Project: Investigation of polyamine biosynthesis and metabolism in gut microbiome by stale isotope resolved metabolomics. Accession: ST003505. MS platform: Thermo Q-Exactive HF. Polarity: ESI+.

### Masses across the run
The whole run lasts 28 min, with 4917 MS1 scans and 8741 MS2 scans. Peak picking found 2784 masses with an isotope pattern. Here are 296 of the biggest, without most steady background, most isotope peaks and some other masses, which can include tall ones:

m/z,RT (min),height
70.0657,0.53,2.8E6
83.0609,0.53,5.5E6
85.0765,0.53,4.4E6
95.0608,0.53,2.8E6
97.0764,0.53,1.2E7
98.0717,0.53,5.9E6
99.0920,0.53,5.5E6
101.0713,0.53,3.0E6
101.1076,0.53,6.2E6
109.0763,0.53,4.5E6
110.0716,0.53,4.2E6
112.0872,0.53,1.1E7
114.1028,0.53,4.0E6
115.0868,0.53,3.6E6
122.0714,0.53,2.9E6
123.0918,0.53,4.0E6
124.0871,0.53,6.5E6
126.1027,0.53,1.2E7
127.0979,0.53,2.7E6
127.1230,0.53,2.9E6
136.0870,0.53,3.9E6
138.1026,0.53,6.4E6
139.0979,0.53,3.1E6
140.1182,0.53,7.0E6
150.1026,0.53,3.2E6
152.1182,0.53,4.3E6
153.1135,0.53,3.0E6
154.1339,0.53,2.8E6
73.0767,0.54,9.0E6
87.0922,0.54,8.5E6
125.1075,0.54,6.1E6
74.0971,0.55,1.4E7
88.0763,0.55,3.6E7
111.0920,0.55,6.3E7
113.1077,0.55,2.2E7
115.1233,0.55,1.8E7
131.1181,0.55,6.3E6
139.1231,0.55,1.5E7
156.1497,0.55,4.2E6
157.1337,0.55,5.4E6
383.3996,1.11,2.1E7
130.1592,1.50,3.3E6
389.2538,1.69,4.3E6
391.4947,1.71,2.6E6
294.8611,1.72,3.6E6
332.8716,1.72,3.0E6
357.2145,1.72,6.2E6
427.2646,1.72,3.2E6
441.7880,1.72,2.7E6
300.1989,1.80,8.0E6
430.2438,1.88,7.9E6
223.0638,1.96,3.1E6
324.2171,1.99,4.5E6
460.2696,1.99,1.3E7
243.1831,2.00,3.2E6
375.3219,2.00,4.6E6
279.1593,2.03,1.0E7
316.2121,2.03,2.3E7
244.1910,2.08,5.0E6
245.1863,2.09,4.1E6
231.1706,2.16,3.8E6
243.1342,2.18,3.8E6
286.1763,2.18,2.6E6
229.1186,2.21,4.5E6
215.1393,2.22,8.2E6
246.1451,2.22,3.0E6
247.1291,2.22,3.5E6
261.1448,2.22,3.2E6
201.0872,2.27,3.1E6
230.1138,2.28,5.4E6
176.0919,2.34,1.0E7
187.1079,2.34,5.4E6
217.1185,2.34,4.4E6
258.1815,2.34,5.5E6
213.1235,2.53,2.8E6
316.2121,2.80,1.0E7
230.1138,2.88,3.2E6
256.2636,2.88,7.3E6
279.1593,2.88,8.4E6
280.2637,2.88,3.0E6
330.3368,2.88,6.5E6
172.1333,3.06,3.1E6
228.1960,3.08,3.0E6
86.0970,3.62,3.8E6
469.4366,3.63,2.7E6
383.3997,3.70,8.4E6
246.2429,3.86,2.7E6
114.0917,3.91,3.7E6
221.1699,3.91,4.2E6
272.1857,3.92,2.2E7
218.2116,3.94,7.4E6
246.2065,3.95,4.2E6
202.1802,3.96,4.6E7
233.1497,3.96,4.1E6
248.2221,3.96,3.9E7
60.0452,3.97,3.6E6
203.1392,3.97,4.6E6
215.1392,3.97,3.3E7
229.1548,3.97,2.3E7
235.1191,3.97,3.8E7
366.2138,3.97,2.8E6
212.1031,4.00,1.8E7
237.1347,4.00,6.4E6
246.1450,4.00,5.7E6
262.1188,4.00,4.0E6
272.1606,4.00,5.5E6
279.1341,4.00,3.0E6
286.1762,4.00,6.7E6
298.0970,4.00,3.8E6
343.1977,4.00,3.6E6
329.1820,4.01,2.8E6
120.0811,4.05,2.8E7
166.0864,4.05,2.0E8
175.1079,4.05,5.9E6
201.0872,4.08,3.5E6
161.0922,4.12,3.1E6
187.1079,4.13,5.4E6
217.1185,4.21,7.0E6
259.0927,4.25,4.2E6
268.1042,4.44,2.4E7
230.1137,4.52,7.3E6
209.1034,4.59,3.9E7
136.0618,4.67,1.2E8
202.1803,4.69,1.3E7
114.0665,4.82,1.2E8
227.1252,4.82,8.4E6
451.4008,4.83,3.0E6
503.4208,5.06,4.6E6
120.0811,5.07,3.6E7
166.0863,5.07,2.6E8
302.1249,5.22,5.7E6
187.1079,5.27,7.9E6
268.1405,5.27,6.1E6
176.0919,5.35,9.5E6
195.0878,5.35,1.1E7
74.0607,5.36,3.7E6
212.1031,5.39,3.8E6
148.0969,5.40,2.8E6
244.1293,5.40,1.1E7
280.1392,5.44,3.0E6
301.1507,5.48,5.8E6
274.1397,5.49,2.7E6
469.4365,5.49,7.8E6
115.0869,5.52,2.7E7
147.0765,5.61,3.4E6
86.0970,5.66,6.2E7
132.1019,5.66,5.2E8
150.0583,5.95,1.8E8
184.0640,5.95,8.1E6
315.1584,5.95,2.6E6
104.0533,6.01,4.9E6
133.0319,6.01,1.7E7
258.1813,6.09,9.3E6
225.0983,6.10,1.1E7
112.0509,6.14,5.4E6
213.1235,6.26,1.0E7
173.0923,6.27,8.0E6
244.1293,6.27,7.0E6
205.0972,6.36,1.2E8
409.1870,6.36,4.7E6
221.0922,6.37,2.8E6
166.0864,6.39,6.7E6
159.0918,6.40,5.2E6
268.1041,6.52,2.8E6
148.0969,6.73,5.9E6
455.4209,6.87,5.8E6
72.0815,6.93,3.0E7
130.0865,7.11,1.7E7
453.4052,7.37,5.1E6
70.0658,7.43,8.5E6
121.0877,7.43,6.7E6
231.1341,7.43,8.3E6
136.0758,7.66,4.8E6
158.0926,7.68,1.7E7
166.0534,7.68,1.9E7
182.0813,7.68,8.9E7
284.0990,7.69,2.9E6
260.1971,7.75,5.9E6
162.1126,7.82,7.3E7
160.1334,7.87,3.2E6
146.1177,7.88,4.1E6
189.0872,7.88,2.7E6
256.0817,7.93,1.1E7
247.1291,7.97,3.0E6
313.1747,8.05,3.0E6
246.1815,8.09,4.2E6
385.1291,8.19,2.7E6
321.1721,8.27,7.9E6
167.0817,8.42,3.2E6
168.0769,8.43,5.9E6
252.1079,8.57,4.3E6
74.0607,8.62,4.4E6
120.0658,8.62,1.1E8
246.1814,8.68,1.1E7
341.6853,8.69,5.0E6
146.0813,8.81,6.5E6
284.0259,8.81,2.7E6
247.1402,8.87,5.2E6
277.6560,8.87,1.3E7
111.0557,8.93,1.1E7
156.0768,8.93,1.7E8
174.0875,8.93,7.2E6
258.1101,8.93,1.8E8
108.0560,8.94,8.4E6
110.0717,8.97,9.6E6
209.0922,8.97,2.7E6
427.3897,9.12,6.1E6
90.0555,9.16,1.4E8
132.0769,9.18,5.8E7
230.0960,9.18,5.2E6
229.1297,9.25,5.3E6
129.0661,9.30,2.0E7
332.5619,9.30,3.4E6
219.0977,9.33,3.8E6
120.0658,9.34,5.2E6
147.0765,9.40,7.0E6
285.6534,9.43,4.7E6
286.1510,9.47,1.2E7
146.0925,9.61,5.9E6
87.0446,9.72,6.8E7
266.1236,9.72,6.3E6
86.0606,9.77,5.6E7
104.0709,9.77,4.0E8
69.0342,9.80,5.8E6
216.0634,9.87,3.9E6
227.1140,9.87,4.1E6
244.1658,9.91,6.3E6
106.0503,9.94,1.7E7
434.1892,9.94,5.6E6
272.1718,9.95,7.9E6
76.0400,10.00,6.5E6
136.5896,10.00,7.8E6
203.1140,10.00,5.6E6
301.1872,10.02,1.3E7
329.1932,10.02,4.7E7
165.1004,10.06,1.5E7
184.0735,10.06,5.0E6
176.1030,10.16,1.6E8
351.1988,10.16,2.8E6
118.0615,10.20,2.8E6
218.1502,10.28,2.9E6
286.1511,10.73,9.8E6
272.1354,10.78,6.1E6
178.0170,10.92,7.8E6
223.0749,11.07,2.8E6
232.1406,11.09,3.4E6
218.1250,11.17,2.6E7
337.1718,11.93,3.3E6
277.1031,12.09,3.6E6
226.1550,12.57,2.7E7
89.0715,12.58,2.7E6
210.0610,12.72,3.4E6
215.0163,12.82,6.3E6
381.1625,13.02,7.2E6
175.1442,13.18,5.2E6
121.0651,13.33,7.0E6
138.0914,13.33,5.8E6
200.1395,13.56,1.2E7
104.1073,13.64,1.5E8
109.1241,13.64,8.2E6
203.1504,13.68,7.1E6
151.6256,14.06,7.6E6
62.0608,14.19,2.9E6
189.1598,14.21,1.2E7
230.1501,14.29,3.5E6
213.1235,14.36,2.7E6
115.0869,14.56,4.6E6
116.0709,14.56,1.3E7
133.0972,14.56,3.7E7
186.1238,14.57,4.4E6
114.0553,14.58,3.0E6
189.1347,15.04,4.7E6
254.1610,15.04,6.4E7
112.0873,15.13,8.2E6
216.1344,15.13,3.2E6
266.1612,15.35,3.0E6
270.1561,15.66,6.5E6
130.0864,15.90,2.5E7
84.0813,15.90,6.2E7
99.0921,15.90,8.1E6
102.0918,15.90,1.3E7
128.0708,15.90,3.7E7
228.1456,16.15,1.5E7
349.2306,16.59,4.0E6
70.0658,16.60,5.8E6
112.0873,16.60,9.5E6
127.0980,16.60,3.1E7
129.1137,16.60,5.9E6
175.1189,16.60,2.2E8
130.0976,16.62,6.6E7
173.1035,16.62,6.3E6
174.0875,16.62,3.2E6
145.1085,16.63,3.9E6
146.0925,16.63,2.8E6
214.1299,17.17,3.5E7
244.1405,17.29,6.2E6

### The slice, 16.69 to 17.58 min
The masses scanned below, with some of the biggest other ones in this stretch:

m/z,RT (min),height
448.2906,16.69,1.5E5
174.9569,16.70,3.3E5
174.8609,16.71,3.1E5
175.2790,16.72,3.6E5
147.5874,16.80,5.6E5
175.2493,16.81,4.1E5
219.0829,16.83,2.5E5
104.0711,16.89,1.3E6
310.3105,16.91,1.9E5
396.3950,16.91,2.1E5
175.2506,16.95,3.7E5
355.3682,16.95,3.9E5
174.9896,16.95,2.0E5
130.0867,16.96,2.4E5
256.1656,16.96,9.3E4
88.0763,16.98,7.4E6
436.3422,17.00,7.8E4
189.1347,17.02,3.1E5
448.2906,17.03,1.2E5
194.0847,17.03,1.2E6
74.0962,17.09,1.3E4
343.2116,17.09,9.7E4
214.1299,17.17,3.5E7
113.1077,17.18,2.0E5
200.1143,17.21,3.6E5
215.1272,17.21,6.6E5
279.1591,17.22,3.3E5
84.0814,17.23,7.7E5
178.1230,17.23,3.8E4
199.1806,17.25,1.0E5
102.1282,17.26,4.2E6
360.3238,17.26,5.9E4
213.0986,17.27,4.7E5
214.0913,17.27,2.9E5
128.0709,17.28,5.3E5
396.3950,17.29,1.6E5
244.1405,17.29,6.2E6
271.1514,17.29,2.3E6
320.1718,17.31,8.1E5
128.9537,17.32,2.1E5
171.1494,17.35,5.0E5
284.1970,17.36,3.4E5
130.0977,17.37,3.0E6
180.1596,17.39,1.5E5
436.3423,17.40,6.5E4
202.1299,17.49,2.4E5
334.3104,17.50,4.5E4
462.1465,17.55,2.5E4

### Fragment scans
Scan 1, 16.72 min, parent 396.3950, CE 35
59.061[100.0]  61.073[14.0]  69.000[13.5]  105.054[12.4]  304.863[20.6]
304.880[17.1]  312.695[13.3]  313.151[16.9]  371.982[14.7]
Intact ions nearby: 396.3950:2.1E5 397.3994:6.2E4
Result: Tentative composition C24H50N3O+. This ion alone may not settle the call. Some main peaks are unassigned, so the spectrum may be mixed.

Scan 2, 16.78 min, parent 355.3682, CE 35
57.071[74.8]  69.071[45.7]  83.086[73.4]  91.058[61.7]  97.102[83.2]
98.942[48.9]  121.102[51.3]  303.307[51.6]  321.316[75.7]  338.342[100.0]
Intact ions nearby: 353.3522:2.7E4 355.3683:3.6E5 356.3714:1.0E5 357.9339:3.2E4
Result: Composition C22H47N2O+; not identified further. A better scan would help confirm this. Some main peaks are unassigned, so the spectrum may be mixed.

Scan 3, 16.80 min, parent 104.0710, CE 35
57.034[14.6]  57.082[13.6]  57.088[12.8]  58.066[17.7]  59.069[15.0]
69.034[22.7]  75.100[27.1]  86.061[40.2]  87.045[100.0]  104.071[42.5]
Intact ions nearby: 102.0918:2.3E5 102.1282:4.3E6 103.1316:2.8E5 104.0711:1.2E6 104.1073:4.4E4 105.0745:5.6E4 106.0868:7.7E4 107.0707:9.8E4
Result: [M+H]+ of C4H9NO2, probably 3-aminoisobutanoic acid, CC(CN)C(=O)O. Confidence 0.81. Class: Carboxylic acids and derivatives. A better scan would help confirm this.
Structure candidates for C4H9NO2 [M+H]+, most likely first: 3-aminoisobutanoic acid, CC(CN)C(=O)O 0.81 | other 0.19
Peaks: 104.071: precursor | 87.045: C4H7O2+ loss of NH3 | 86.061: C4H8NO+ loss of H2O | 69.034: C4H5O+ loss of H2O + NH3 | 58.066: C3H8N+ loss of CH2O2 | 57.034: C3H5O+ loss of CH5NO

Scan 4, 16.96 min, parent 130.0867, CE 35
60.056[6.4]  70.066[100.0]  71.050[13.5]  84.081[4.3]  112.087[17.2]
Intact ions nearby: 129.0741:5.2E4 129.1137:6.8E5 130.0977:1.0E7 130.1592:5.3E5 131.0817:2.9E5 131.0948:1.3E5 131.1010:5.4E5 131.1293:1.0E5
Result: C6H12NO2+; most likely C6H11NO2 as [M+H]+. No structure assigned. Confidence 0.85. The spectrum may be mixed.
Peaks: 84.081: C5H10N+ loss of CH2O2 | 71.050: C4H7O+ loss of C2H5NO | 70.066: C4H8N+ loss of C2H4O2

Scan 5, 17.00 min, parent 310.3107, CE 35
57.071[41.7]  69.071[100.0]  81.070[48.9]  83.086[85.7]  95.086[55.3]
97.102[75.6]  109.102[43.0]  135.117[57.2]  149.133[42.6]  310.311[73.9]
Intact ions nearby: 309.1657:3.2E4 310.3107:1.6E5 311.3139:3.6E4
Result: Composition C20H40NO+; not identified further. Confidence 0.98.
Peaks: 310.311: precursor | 149.133: C11H17+ | 135.117: C10H15+ | 109.102: C8H13+ | 97.102: C7H13+ | 95.086: C7H11+ | 83.086: C6H11+ | 81.070: C6H9+ | 69.071: C5H9+ | 57.071: C4H9+

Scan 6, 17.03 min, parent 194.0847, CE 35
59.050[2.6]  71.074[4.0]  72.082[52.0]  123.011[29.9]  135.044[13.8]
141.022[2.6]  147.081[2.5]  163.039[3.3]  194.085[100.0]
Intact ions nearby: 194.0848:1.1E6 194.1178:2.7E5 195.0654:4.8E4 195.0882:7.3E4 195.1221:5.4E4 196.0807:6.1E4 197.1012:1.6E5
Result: Tentatively 3-[2-hydroxypropyl(methyl)amino]propane-1-sulfonic acid, CC(O)CN(C)CCCS(=O)(=O)O or a related isomer (C7H17NO4S, [M+H-H2O]+). Confidence 0.50.
Structure candidates for C7H17NO4S [M+H-H2O]+, most likely first: 3-[2-hydroxypropyl(methyl)amino]propane-1-sulfonic acid, CC(O)CN(C)CCCS(=O)(=O)O 0.27 | C[N+](C)(CCO)CCCS(=O)(=O)[O-] 0.03 | other 0.70
Peaks: 194.085: precursor | 123.011: C3H7O3S+ loss of C4H9N | 72.082: C4H10N+ | 59.050: C3H7O+

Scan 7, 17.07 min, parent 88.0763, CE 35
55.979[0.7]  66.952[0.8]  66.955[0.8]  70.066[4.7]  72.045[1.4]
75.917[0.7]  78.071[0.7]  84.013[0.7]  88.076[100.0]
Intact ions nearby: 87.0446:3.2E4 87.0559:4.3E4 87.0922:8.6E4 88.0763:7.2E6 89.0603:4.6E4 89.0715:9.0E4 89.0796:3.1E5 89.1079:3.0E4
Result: Mass differences fit H2O to 70.066. By mass alone: 72.045 C3H6NO+, 70.066 C4H8N+. No formula scored well. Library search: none.

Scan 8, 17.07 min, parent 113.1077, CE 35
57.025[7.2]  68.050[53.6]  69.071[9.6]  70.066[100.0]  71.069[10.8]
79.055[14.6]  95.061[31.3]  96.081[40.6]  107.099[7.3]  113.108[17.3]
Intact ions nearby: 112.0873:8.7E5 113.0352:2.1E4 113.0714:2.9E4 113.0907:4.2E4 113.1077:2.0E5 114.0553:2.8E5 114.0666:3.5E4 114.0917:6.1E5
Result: Composition C6H13N2+; not identified further. Confidence 1.00.
Peaks: 113.108: precursor | 96.081: C6H10N+ loss of NH3 | 70.066: C4H8N+ loss of C2H5N | 69.071: C5H9+ loss of CH4N2 | 68.050: C4H6N+ loss of C2H7N

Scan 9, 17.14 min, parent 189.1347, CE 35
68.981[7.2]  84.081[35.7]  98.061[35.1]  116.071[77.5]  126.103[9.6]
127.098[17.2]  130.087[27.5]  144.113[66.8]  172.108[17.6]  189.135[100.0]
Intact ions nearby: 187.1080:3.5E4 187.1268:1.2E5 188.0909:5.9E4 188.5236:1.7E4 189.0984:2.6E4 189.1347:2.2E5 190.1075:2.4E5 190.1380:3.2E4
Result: C7H17N4O2+; most likely C7H16N4O2 as [M+H]+. No structure assigned. Confidence 0.94. Class: Carboxylic acids and derivatives.
Structure candidates for C7H16N4O2 [M+H]+, most likely first: Homoarginine, N=C(N)NCCCCC(N)C(=O)O 0.18 | 3-methyl arginine, CC(CCN=C(N)N)C(N)C(=O)O 0.05 | 5-(diaminomethylideneamino)-2-(methylamino)pentanoic acid, CNC(CCCN=C(N)N)C(=O)O 0.04 | other 0.73
Peaks: 189.135: precursor | 172.108: C7H14N3O2+ loss of NH3 | 144.113: C6H14N3O+ loss of CH3NO | 130.087: C6H12NO2+ loss of CH5N3 | 127.098: C5H11N4+ loss of C2H6O2 | 126.103: C6H12N3+ loss of CH5NO2 | 116.071: C5H10NO2+ loss of C2H7N3 | 98.061: C5H8NO+ loss of C2H9N3O | 84.081: C5H10N+

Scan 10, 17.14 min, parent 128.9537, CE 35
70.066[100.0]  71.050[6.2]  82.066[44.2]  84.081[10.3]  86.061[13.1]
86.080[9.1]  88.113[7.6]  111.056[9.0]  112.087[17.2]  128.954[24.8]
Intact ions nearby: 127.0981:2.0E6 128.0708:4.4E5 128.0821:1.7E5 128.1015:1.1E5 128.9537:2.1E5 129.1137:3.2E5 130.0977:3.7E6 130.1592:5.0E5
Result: No formula scored well. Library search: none. The spectrum may be mixed.

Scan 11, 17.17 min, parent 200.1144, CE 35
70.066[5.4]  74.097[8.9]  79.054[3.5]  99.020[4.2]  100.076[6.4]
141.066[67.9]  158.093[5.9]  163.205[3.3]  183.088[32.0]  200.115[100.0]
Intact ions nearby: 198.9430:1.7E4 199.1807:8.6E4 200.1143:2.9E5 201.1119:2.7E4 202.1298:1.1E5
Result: C7H14N5O2+; most likely C7H13N5O2 as [M+H]+. No structure assigned. Confidence 0.94.
Structure candidates for C7H13N5O2 [M+H]+, most likely first: 2-[3-(2,5-dioxoimidazolidin-4-yl)propyl]guanidine, NC(N)=NCCCC1NC(=O)NC1=O 0.34 | 2-[(1S)-1-(2,5-dioxoimidazolidin-4-yl)propyl]guanidine, CCC(N=C(N)N)C1NC(=O)NC1=O 0.08 | other 0.58
Peaks: 200.115: precursor | 183.088: C7H11N4O2+ loss of NH3 | 158.093: C6H12N3O2+ loss of CH2N2 | 141.066: C6H9N2O2+ loss of CH5N3 | 100.076: C5H10NO+ | 99.020: C3H3N2O2+ | 74.097: C4H12N+ | 70.066: C4H8N+

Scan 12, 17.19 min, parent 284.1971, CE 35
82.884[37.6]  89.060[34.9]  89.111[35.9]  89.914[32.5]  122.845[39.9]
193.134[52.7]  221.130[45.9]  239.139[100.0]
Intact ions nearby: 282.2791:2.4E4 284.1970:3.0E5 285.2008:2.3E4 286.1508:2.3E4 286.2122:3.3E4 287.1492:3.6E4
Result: Tentative composition C14H26N3O3+. A better scan would help confirm this. Confidence 0.84.
Peaks: 239.139: C12H19N2O3+ loss of C2H7N | 221.130: C12H17N2O2+ | 193.134: C11H17N2O+ loss of C3H9NO2

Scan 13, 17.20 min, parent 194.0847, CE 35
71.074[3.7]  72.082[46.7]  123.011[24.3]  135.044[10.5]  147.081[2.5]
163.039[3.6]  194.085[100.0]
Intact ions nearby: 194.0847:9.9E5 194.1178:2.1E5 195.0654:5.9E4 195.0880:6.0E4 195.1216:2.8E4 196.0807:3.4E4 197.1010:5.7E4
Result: Tentatively 3-[2-hydroxypropyl(methyl)amino]propane-1-sulfonic acid, CC(O)CN(C)CCCS(=O)(=O)O or a related isomer (C7H17NO4S, [M+H-H2O]+). Confidence 0.50.
Structure candidates for C7H17NO4S [M+H-H2O]+, most likely first: 3-[2-hydroxypropyl(methyl)amino]propane-1-sulfonic acid, CC(O)CN(C)CCCS(=O)(=O)O 0.27 | C[N+](C)(CCO)CCCS(=O)(=O)[O-] 0.03 | other 0.70
Peaks: 194.085: precursor | 123.011: C3H7O3S+ loss of C4H9N | 72.082: C4H10N+

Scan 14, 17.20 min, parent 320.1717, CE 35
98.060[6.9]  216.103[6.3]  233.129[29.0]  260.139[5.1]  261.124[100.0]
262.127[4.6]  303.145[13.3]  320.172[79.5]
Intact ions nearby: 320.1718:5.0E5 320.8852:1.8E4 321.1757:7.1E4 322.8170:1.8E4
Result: Tentatively N=C(N)NCCCC1NC(=O)C(Cc2ccc(O)cc2)NC1=O or a related isomer (C15H21N5O3, [M+H]+). Confidence 0.67.
Peaks: 320.172: precursor | 261.124: C14H17N2O3+ loss of CH5N3 | 260.139: C14H18N3O2+ loss of CH4N2O | 233.129: C13H17N2O2+ loss of C2H5N3O | 216.103: C13H14NO2+ | 98.060: C5H8NO+

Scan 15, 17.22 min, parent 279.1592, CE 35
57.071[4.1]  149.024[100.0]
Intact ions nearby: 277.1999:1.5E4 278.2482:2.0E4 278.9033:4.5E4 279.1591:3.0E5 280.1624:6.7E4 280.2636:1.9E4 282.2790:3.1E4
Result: Candidate ion formulas, none certain: C16H23O4+ 0.53. The first would be C16H22O4 as [M+H]+. If C16H23O4+: fragments: 149.024 C8H5O3+, 57.071 C4H9+. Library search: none.

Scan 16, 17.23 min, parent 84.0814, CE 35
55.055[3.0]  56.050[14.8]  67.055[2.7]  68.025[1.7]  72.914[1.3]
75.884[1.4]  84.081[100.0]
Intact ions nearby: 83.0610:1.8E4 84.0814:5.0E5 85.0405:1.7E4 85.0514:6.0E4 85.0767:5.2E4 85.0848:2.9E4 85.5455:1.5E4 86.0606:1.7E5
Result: Mass differences fit NH3 to 67.055, C2H4 to 56.050. By mass alone: 67.055 C5H7+. No formula scored well. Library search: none.

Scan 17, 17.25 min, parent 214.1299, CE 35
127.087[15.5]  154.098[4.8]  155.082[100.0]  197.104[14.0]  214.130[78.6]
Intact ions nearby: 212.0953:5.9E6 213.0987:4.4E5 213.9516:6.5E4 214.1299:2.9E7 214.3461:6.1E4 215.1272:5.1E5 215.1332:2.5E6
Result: C8H16N5O2+; most likely C8H15N5O2 as [M+H]+. No structure assigned. Confidence 0.97. Class: Carboxylic acids and derivatives.
Structure candidates for C8H15N5O2 [M+H]+, most likely first: 2-[3-[(2S)-3,6-dioxopiperazin-2-yl]propyl]guanidine, NC(N)=NCCCC1NC(=O)CNC1=O 0.46 | other 0.54
Peaks: 214.130: precursor | 197.104: C8H13N4O2+ loss of NH3 | 155.082: C7H11N2O2+ loss of CH5N3 | 154.098: C7H12N3O+ loss of CH4N2O | 127.087: C6H11N2O+ loss of C2H5N3O

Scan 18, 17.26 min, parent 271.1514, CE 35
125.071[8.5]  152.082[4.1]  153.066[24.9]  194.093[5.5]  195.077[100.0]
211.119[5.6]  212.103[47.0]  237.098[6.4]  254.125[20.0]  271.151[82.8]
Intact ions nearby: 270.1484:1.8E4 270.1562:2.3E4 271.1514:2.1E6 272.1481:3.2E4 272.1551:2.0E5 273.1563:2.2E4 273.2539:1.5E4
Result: C10H19N6O3+; most likely C10H18N6O3 as [M+H]+. No structure assigned. Confidence 0.96. Class: Carboxylic acids and derivatives.
Structure candidates for C10H18N6O3 [M+H]+, most likely first: N=C(N)NCCCC1NC(=O)C(CC(N)=O)NC1=O (in silico) 0.13 | other 0.87
Peaks: 271.151: precursor | 254.125: C10H16N5O3+ loss of NH3 | 212.103: C9H14N3O3+ loss of CH5N3 | 211.119: C9H15N4O2+ loss of CH4N2O | 194.093: C9H12N3O2+ loss of CH7N3O | 153.066: C7H9N2O2+ | 152.082: C7H10N3O+ | 125.071: C6H9N2O+

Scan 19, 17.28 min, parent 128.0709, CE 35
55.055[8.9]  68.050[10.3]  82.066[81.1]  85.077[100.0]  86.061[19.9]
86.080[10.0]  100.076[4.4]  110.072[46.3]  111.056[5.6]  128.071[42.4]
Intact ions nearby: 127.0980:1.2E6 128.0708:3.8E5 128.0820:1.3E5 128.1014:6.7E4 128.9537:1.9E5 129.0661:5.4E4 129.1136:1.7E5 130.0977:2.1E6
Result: C6H10NO2+; most likely C6H9NO2 as [M+H]+. No structure assigned.

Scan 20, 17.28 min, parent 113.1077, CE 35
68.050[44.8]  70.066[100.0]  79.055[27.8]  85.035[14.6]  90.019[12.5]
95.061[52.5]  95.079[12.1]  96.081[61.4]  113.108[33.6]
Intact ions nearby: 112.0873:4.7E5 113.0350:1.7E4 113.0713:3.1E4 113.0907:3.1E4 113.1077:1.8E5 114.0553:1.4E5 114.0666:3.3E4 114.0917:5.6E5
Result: C6H13N2+; most likely C6H12N2 as [M+H]+. No structure assigned. Confidence 0.86.
Peaks: 113.108: precursor | 96.081: C6H10N+ loss of NH3 | 70.066: C4H8N+ loss of C2H5N | 68.050: C4H6N+ loss of C2H7N

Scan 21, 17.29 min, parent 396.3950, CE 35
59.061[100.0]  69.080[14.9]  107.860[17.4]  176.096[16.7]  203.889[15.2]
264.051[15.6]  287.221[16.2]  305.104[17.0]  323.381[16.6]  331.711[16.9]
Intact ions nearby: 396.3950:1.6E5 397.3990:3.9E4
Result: Tentative composition C24H50N3O+. This ion alone may not settle the call. Some main peaks are unassigned, so the spectrum may be mixed.

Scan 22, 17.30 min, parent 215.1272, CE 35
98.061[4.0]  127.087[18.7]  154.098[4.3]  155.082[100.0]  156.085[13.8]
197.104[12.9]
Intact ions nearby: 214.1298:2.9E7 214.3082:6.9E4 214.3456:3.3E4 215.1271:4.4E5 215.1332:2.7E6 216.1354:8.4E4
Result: By mass alone: 155.082 C7H11N2O2+. No formula scored well. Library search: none. The spectrum may be mixed.

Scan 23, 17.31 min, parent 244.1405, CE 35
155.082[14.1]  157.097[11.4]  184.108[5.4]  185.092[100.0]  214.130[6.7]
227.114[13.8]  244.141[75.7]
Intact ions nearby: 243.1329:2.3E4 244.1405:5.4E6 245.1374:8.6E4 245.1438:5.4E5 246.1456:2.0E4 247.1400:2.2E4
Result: C9H18N5O3+; most likely C9H17N5O3 as [M+H]+. No structure assigned. Confidence 1.00. Class: Carboxylic acids and derivatives.
Structure candidates for C9H17N5O3 [M+H]+, most likely first: N=C(N)NCCCC1NC(=O)C(CO)NC1=O (in silico) 0.11 | other 0.89
Peaks: 244.141: precursor | 227.114: C9H15N4O3+ loss of NH3 | 214.130: C8H16N5O2+ loss of CH2O | 185.092: C8H13N2O3+ loss of CH5N3 | 184.108: C8H14N3O2+ loss of CH4N2O | 157.097: C7H13N2O2+ loss of C2H5N3O | 155.082: C7H11N2O2+ loss of C2H7N3O

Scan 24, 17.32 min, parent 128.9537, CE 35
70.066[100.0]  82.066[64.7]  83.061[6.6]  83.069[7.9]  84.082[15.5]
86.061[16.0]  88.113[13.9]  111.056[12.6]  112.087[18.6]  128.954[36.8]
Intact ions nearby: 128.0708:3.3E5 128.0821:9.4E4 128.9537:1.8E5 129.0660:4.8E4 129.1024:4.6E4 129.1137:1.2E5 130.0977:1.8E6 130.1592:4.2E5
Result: No formula scored well. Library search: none. The spectrum may be mixed.

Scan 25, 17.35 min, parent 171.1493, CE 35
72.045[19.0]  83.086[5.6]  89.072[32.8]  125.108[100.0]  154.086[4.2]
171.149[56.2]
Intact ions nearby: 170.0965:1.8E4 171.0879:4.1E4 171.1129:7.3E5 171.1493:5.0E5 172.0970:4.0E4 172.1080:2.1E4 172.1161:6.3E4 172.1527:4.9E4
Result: C9H19N2O+; most likely C9H18N2O as [M+H]+. No structure assigned. Confidence 0.81. The spectrum may be mixed.
Peaks: 171.149: precursor | 125.108: C7H13N2+ loss of C2H6O | 89.072: C3H9N2O+ loss of C6H10 | 83.086: C6H11+ loss of C3H8N2O | 72.045: C3H6NO+ loss of C6H13N

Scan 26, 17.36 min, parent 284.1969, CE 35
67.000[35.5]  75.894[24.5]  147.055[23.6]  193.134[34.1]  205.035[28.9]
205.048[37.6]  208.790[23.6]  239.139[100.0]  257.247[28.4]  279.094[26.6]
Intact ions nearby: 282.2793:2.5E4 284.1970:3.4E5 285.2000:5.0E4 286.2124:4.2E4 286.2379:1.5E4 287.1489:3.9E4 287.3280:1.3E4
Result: Tentative composition C14H26N3O3+. A better scan would help confirm this. Some main peaks are unassigned, so the spectrum may be mixed.

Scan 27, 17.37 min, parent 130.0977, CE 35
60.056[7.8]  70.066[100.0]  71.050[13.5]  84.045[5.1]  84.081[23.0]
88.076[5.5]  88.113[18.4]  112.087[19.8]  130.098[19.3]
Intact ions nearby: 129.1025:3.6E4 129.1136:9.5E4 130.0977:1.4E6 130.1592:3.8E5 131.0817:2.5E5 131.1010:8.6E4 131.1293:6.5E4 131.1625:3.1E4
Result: C5H12N3O+; most likely C5H11N3O as [M+H]+. No structure assigned. Confidence 0.86.
Structure candidates for C5H11N3O [M+H]+, most likely first: 4-guanidinobutanal, N=C(N)NCCCC=O 0.15 | 2-hydroxypyrrolidine-1-carboximidamide, N=C(N)N1CCCC1O 0.15 | other 0.70
Peaks: 130.098: precursor | 112.087: C5H10N3+ loss of H2O | 88.076: C4H10NO+ loss of CH2N2 | 84.045: C4H6NO+ loss of CH6N2 | 71.050: C4H7O+ loss of CH5N3 | 70.066: C4H8N+ loss of CH4N2O

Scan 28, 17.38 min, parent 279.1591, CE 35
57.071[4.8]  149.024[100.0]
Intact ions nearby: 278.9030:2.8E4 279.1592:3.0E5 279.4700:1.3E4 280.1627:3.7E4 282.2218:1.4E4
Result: C16H23O4+; most likely C16H22O4 as [M+H]+. No structure assigned. Confidence 0.99. Class: Benzene and substituted derivatives.
Peaks: 149.024: C8H5O3+ | 57.071: C4H9+

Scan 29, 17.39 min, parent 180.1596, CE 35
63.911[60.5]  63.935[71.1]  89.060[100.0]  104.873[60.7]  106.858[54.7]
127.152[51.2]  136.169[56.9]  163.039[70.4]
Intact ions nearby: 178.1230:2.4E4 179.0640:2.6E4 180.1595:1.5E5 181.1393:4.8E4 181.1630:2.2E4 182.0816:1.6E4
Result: Tentative composition C8H22NO3+. Some main peaks are unassigned, so the spectrum may be mixed.

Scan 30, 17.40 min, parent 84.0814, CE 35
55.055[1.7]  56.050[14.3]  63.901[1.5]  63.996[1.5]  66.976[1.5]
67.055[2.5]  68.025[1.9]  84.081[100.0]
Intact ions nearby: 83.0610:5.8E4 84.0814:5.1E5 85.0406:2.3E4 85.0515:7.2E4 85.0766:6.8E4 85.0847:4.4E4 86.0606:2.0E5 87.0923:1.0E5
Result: Mass differences fit NH3 to 67.055, C2H4 to 56.050. By mass alone: 55.055 C4H7+. No formula scored well. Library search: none.

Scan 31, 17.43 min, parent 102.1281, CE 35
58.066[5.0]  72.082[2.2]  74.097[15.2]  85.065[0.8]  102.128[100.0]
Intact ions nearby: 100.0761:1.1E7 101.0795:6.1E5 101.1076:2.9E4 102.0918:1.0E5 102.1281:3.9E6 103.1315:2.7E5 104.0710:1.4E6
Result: C6H16N+; most likely C6H15N as [M+H]+. No structure assigned. Confidence 0.92. Class: Organonitrogen compounds.
Structure candidates for C6H15N [M+H]+, most likely first: Triethylamine, CCN(CC)CC 0.45 | other 0.55
Peaks: 102.128: precursor | 74.097: C4H12N+ loss of C2H4 | 72.082: C4H10N+ loss of C2H6 | 58.066: C3H8N+ loss of C3H8

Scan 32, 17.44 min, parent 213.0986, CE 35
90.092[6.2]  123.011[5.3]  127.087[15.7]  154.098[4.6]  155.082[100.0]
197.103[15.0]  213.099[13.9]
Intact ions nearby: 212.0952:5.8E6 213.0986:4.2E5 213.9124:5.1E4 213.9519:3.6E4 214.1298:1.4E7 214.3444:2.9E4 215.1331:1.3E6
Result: Composition C7H18NO4S+; not identified further. The selected precursor is its M+1 isotope peak.

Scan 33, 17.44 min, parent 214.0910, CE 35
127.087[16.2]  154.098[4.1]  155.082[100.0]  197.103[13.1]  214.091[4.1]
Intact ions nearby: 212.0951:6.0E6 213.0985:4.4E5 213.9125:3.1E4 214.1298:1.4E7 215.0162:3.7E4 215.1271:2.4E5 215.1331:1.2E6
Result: No formula scored well. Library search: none. The spectrum may be mixed.

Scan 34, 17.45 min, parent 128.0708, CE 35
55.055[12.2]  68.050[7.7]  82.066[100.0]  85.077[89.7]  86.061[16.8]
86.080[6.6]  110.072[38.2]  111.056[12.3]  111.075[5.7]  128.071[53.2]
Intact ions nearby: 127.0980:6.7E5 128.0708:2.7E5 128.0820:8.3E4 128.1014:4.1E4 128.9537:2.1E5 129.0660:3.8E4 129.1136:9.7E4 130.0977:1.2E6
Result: C6H10NO2+; most likely C6H9NO2 as [M+H]+. No structure assigned.

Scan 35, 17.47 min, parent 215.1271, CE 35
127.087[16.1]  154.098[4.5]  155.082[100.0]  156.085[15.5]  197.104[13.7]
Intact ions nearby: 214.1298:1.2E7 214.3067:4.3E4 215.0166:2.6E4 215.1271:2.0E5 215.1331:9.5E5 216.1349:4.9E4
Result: By mass alone: 155.082 C7H11N2O2+. No formula scored well. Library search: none. The spectrum may be mixed.

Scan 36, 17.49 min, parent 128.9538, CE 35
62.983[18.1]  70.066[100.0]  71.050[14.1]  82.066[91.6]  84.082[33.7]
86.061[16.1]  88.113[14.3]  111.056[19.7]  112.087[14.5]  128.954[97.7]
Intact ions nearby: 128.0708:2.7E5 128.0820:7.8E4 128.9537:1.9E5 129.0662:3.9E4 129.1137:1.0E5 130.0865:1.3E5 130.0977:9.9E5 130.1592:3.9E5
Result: No formula scored well. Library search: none. The spectrum may be mixed.

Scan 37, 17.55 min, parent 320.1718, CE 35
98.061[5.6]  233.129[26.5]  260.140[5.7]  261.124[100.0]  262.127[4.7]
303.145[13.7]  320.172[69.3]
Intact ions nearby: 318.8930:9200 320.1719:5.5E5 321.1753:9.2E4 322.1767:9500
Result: Tentatively N=C(N)NCCCC1NC(=O)C(Cc2ccc(O)cc2)NC1=O or a related isomer (C15H21N5O3, [M+H]+). Confidence 0.67.
Peaks: 320.172: precursor | 303.145: C15H19N4O3+ loss of NH3 | 261.124: C14H17N2O3+ loss of CH5N3 | 260.140: C14H18N3O2+ loss of CH4N2O | 233.129: C13H17N2O2+ loss of C2H5N3O | 98.061: C5H8NO+

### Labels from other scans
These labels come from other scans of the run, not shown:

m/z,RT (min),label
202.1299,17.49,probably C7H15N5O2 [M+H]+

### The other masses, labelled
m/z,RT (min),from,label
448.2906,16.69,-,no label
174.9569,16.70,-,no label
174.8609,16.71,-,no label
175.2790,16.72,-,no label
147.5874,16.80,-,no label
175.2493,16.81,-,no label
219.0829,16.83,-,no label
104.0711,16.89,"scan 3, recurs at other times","likely 3-aminoisobutanoic acid, C4H9NO2 [M+H]+ (perhaps background, or a peak's tail)"
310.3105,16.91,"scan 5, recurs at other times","C20H40NO+ (perhaps background, or a peak's tail)"
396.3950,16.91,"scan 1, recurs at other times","tentatively C24H50N3O+ (the spectrum may be mixed) (perhaps background, or a peak's tail)"
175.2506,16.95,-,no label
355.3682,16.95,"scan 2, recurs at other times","probably C22H47N2O+ (the spectrum may be mixed) (perhaps background, or a peak's tail)"
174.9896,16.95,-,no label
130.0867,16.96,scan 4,probably C6H11NO2 [M+H]+ (the spectrum may be mixed)
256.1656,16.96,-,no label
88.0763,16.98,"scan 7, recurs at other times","no label (perhaps background, or a peak's tail)"
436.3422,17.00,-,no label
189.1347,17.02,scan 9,probably C7H16N4O2 [M+H]+
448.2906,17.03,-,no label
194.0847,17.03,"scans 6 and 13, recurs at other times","tentatively 3-[2-hydroxypropyl(methyl)amino]propane-1-sulfonic acid or an isomer, C7H17NO4S [M+H-H2O]+, usually a lab contaminant (perhaps background, or a peak's tail)"
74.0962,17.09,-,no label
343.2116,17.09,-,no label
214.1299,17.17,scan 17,probably C8H15N5O2 [M+H]+
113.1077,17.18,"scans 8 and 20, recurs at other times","probably C6H12N2 [M+H]+ (perhaps background, or a peak's tail)"
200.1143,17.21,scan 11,probably C7H13N5O2 [M+H]+
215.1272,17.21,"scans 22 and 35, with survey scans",probably an isotope peak of 214.1299
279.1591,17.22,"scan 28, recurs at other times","probably C16H22O4 [M+H]+ (perhaps background, or a peak's tail)"
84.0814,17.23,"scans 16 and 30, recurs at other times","no label (perhaps background, or a peak's tail)"
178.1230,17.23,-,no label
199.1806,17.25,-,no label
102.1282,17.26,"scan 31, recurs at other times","probably C6H15N [M+H]+ (perhaps background, or a peak's tail)"
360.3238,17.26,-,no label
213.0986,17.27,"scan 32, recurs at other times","perhaps an isotope peak of C7H18NO4S+ (perhaps background, or a peak's tail)"
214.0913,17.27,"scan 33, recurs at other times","no label (perhaps background, or a peak's tail)"
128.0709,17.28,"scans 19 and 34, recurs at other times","probably C6H9NO2 [M+H]+ (perhaps background, or a peak's tail)"
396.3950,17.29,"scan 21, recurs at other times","tentatively C24H50N3O+ (the spectrum may be mixed) (perhaps background, or a peak's tail)"
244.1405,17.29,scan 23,probably C9H17N5O3 [M+H]+
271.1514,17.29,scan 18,probably C10H18N6O3 [M+H]+
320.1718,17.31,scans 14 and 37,"tentatively N=C(N)NCCCC1NC(=O)C(Cc2ccc(O)cc2)NC1=O or an isomer, C15H21N5O3 [M+H]+"
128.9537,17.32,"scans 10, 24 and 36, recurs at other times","no label (perhaps background, or a peak's tail)"
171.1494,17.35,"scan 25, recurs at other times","probably C9H18N2O [M+H]+ (the spectrum may be mixed) (perhaps background, or a peak's tail)"
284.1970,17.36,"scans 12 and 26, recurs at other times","tentatively C14H26N3O3+ (perhaps background, or a peak's tail)"
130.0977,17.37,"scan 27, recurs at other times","probably C5H11N3O [M+H]+ (perhaps background, or a peak's tail)"
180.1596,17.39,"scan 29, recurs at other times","tentatively C8H22NO3+ (the spectrum may be mixed) (perhaps background, or a peak's tail)"
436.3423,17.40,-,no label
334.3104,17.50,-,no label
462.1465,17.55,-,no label